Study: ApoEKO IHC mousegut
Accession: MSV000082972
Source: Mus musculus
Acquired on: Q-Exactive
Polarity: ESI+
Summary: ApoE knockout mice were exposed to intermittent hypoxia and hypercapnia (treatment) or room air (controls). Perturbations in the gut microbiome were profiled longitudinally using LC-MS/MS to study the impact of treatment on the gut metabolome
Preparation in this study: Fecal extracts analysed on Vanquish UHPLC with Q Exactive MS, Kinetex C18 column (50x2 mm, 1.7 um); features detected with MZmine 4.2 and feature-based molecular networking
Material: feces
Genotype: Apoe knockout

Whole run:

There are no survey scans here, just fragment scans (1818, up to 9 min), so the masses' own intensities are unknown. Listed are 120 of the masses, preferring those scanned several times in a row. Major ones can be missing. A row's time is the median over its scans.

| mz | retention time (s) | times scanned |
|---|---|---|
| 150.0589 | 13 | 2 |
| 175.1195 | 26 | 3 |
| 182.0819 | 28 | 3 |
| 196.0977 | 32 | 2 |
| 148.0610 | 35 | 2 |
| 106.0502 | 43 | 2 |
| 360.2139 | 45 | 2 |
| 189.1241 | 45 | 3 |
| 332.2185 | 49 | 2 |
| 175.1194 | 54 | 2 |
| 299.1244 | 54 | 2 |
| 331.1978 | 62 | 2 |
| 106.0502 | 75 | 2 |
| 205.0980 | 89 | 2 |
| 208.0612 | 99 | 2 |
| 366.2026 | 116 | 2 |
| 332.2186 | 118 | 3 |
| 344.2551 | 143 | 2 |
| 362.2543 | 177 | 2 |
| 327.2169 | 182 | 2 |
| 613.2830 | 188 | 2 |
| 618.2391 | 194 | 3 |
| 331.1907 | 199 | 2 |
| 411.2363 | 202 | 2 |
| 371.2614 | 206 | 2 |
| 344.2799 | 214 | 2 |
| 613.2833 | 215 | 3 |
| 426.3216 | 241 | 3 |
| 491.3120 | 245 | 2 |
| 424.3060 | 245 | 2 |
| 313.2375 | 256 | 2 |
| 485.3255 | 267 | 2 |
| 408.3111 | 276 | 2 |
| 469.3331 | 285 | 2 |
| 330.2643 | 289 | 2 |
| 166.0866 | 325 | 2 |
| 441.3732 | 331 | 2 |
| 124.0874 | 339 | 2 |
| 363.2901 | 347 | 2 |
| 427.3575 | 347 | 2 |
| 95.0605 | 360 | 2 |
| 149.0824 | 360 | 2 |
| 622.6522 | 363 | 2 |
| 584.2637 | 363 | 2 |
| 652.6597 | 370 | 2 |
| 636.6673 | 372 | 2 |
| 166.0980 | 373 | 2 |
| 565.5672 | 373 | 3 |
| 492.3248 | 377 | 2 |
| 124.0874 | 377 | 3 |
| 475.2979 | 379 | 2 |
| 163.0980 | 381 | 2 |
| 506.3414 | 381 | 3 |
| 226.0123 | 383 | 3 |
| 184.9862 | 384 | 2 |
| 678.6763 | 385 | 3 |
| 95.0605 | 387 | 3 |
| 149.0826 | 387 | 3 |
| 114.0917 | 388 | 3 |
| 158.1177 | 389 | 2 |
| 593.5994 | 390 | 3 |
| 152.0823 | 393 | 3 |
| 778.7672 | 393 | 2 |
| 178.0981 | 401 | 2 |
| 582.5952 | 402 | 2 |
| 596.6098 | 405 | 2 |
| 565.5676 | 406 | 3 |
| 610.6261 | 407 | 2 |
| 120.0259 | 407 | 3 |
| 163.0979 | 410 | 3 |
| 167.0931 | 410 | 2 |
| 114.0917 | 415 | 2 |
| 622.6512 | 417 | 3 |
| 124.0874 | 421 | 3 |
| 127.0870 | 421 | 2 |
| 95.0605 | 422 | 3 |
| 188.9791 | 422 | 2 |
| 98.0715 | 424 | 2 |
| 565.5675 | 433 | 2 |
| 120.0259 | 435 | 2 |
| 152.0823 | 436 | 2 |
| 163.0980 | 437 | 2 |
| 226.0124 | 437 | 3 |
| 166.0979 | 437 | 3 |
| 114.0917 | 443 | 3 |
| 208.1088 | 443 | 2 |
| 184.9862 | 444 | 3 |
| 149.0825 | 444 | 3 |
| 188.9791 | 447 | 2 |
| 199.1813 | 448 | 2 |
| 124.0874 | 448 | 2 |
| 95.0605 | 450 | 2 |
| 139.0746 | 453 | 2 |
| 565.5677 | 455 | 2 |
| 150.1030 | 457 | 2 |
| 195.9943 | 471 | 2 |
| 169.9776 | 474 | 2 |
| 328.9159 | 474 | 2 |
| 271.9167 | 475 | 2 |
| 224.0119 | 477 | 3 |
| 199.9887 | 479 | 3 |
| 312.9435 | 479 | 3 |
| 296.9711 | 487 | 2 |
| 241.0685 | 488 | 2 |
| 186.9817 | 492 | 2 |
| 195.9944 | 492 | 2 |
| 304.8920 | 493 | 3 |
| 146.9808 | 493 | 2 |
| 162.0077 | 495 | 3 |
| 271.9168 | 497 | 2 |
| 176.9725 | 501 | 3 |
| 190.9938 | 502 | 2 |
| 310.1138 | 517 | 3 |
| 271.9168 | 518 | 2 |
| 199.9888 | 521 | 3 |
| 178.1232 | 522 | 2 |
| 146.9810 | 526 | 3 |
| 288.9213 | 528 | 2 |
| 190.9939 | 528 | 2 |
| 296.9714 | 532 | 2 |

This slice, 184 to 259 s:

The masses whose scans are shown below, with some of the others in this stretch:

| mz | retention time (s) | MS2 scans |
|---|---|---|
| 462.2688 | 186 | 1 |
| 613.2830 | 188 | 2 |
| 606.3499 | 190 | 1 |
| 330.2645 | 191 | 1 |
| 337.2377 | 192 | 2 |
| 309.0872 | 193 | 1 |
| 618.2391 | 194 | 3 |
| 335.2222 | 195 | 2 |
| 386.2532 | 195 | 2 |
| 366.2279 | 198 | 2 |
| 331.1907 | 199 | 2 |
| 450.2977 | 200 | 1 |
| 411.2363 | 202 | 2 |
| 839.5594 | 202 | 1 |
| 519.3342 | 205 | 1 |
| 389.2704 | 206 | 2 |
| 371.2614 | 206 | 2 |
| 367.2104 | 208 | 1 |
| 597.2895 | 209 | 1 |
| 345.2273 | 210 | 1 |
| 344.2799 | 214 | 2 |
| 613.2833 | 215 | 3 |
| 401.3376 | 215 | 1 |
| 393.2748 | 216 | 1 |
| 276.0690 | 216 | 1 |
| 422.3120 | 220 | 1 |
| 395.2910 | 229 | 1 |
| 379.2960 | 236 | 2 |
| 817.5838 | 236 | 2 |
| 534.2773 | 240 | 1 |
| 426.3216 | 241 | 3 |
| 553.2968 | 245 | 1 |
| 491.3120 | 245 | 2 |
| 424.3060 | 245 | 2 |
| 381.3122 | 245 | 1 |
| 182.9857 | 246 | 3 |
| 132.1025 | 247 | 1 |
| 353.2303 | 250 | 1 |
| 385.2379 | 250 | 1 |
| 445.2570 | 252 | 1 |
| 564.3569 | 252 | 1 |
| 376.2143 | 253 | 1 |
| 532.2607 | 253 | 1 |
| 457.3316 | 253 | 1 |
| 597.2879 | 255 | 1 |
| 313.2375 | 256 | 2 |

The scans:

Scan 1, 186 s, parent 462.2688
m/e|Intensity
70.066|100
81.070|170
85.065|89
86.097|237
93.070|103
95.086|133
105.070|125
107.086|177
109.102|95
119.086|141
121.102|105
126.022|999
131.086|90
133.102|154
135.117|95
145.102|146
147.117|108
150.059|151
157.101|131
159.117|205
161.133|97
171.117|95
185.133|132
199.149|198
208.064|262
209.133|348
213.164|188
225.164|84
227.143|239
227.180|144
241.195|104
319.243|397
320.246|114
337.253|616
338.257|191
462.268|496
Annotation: Assigned ions: 337.253 C24H33O+, 319.243 C24H31+, 227.143 C16H19O+, 209.133 C16H17+, 208.064 C7H14NO4S+, 126.022 C2H8NO3S+. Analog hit: (((7a,12b)-7,12-dihydroxy-24-oxocholan-24-yl)amino)ethanesulfonic acid | CC(CCC(=O)NCCS(=O)(=O)O)C1CCC2C3C(O)CC4CCCCC4(C)C3CC(O)C12C | [M+H-2H2O]+ | delta -2.0157 | -H2. That gives C26H40NO4S+. The link is tentative.

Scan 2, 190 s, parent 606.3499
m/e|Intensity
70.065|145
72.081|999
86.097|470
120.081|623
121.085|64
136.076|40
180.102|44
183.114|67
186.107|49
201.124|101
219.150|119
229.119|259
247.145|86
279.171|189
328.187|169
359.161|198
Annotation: Likely formula C30H47N5O8 ([M+H]+, ion C30H48N5O8+). Class: Polypeptides.

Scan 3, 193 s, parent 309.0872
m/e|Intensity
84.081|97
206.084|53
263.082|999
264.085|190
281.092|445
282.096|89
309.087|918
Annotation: Peaks explained: 281.092 C16H13N2O3+, 263.082 C16H11N2O2+. The ion is C17H13N2O4+. Possibly formed in the source.

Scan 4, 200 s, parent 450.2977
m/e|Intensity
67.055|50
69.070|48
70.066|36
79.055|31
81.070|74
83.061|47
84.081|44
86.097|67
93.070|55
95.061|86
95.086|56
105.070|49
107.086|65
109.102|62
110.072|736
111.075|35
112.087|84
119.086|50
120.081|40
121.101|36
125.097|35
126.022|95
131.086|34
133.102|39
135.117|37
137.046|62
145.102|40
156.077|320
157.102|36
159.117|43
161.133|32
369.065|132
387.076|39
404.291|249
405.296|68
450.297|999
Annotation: Assigned ions: 404.291 C23H38N3O3+, 156.077 C6H10N3O2+, 112.087 C5H10N3+, 110.072 C5H8N3+, 95.061 C5H7N2+, 81.070 C6H9+. Likely formula C24H39N3O5 ([M+H]+, ion C24H40N3O5+). Class: Carboxylic acids and derivatives.

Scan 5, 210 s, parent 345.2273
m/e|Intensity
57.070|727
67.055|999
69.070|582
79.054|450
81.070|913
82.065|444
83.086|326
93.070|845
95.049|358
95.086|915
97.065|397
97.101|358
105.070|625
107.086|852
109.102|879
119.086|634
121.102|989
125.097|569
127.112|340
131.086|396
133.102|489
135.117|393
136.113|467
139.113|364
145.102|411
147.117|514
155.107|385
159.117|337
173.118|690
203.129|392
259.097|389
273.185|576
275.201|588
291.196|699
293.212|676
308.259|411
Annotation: Assigned product ions: 121.102 C9H13+, 95.086 C7H11+, 81.070 C6H9+, 67.055 C5H7+. The ion is C18H33O6+.

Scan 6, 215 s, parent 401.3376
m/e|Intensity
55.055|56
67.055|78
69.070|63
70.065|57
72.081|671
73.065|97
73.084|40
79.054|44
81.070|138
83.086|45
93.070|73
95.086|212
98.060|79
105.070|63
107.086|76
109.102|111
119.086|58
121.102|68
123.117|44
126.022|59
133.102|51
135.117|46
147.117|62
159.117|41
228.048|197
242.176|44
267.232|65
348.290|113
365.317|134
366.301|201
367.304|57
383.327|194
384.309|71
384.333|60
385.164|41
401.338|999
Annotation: Peaks explained: 383.327 C22H43N2O3+, 366.301 C22H40NO3+, 95.086 C7H11+, 72.081 C4H10N+. Likely formula C22H44N2O4 ([M+H]+, ion C22H45N2O4+).

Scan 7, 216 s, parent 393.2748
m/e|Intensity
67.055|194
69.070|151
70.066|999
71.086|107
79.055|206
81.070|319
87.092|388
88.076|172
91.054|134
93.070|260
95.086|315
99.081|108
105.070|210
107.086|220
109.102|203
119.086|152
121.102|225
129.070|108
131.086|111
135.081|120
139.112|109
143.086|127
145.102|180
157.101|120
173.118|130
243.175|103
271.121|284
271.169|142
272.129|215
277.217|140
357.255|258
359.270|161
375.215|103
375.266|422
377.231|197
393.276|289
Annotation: Peaks explained: 375.266 C22H35N2O3+, 70.066 C4H8N+. The ion is C22H37N2O4+.

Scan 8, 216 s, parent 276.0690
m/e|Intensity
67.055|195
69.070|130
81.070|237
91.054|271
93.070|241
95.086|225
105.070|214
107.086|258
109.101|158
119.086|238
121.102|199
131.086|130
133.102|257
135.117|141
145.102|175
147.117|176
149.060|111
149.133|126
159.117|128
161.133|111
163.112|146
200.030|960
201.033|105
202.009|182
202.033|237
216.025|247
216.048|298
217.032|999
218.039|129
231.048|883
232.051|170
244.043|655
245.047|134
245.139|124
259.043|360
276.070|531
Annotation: Assigned ions: 259.043 C14H11O3S+, 244.043 C13H10NO2S+, 231.048 C13H11O2S+, 217.032 C12H9O2S+, 216.048 C12H10NOS+, 91.054 C7H7+. The ion is C14H14NO3S+.

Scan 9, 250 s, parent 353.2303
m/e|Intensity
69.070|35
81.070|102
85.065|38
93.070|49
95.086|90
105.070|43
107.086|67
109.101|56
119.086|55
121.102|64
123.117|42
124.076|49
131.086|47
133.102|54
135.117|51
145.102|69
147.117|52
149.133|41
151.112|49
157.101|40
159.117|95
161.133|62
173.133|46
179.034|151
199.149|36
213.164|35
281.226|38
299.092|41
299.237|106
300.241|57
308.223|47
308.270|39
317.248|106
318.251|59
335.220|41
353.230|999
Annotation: Fragments: 159.117 C12H15+, 95.086 C7H11+, 81.070 C6H9+. Best ion formula, uncertain: C18H34NaO5+.

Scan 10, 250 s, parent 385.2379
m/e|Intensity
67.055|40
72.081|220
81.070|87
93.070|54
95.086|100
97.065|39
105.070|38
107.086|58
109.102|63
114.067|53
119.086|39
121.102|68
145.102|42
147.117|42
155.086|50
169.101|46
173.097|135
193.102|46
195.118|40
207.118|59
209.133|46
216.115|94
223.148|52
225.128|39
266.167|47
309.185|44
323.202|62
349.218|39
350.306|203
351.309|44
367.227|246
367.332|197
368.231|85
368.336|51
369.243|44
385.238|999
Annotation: The ion is C24H33O4+. This scan alone may not settle the call.

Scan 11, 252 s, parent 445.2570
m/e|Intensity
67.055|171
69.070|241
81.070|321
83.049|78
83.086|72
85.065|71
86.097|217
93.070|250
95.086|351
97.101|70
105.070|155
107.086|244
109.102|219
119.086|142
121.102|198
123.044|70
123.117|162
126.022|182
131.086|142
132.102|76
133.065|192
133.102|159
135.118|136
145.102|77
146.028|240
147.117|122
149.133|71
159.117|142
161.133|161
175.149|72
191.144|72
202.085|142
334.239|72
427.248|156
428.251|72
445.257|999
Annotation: Losses from the precursor: H2O to 427.248. Low-mass fragments fit 107.086 C8H11+, 95.086 C7H11+, 93.070 C7H9+, 81.070 C6H9+, 69.070 C5H9+.

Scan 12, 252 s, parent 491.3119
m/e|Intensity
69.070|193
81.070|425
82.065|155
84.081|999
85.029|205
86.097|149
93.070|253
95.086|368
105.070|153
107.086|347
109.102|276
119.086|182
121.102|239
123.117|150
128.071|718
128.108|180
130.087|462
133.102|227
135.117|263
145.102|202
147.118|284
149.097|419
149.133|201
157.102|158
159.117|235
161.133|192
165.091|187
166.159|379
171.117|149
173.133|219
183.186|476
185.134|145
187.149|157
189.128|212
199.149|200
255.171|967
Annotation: Peaks explained: 255.171 C13H23N2O3+, 183.186 C11H23N2+, 130.087 C6H12NO2+, 128.071 C6H10NO2+, 84.081 C5H10N+, 81.070 C6H9+. Best ion formula, uncertain: C27H43N2O6+.

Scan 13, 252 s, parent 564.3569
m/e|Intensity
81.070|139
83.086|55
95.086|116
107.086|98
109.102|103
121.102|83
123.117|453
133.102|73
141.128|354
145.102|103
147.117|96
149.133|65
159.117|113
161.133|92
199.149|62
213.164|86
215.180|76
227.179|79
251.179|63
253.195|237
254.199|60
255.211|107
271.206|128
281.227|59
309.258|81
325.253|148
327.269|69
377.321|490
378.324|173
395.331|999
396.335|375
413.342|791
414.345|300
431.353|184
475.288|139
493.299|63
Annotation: Likely formula C28H50O8S ([M+NH4]+, ion C28H54NO8S+).

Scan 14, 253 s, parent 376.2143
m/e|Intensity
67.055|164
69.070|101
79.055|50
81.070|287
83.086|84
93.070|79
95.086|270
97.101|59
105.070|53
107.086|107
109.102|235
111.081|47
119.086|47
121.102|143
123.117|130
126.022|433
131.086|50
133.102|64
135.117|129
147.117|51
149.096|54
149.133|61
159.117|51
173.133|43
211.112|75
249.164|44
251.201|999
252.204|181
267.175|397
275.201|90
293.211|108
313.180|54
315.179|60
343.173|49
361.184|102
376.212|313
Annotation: A weak lead: FA 16:2;O amide of taurine, C18H33NO5S, [M+H]+.

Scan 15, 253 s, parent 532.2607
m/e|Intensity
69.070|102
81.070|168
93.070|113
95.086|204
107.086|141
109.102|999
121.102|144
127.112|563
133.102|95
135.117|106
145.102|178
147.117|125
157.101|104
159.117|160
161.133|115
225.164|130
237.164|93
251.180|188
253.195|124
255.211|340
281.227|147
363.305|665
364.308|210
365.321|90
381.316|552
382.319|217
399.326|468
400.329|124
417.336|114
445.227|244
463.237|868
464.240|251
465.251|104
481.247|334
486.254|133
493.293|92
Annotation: Low-mass fragments fit 145.102 C11H13+, 127.112 C8H15O+, 109.102 C8H13+, 95.086 C7H11+, 81.070 C6H9+.

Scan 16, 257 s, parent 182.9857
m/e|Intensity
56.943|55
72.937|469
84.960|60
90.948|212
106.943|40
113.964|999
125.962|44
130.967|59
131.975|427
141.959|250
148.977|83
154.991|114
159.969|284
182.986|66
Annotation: Likely inorganic or metal-containing ion.

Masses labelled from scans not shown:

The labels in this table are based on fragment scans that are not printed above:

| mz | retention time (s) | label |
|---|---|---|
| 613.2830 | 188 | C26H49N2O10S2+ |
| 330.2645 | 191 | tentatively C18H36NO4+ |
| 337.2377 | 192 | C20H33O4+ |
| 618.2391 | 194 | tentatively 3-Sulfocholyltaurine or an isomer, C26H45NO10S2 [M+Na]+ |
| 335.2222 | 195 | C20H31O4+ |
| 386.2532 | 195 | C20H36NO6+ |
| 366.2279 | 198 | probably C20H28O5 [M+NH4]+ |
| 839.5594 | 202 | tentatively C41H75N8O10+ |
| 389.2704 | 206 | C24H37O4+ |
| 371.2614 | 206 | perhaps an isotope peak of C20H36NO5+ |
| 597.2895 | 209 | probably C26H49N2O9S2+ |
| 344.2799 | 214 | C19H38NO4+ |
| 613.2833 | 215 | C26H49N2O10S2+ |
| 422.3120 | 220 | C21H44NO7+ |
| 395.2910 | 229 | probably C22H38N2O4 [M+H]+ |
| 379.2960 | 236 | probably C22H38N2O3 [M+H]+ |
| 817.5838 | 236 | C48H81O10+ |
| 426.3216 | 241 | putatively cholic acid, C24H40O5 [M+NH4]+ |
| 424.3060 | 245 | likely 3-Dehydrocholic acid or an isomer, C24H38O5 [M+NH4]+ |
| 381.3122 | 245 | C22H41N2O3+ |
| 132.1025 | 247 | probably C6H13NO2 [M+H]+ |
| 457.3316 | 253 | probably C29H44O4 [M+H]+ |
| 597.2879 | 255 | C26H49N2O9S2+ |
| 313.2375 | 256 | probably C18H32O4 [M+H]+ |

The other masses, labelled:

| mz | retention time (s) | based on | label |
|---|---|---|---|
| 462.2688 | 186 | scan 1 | C26H40NO4S+ |
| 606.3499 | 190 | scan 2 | probably C30H47N5O8 [M+H]+ |
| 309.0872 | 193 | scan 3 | C17H13N2O4+ |
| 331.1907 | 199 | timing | probably [M+H-H2O]+ of the molecule that gives 366.2279 (C20H28O5) |
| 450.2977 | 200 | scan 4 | probably C24H39N3O5 [M+H]+ |
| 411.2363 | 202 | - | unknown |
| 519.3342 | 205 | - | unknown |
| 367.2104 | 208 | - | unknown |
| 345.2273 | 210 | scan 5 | C18H33O6+ |
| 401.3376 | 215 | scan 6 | probably C22H44N2O4 [M+H]+ |
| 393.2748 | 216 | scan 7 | C22H37N2O4+ |
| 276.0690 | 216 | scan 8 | C14H14NO3S+ |
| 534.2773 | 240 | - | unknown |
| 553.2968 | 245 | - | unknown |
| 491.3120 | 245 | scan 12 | tentatively C27H43N2O6+ |
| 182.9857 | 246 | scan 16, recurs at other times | probably an inorganic or metal-containing ion (perhaps background, or a peak's tail) |
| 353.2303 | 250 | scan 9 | tentatively C18H34NaO5+ |
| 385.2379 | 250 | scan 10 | probably C24H33O4+ |
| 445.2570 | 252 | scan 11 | unknown |
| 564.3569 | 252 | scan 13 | probably C28H50O8S [M+NH4]+ |
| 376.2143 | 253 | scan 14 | tentatively FA 16:2;O amide of taurine, C18H33NO5S [M+H]+ |
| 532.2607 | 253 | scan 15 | unknown |

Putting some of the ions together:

- At 198 s, 2 masses probably come from one molecule, C20H28O5: 366.2279 [M+NH4]+ and 331.1907 [M+H-H2O]+.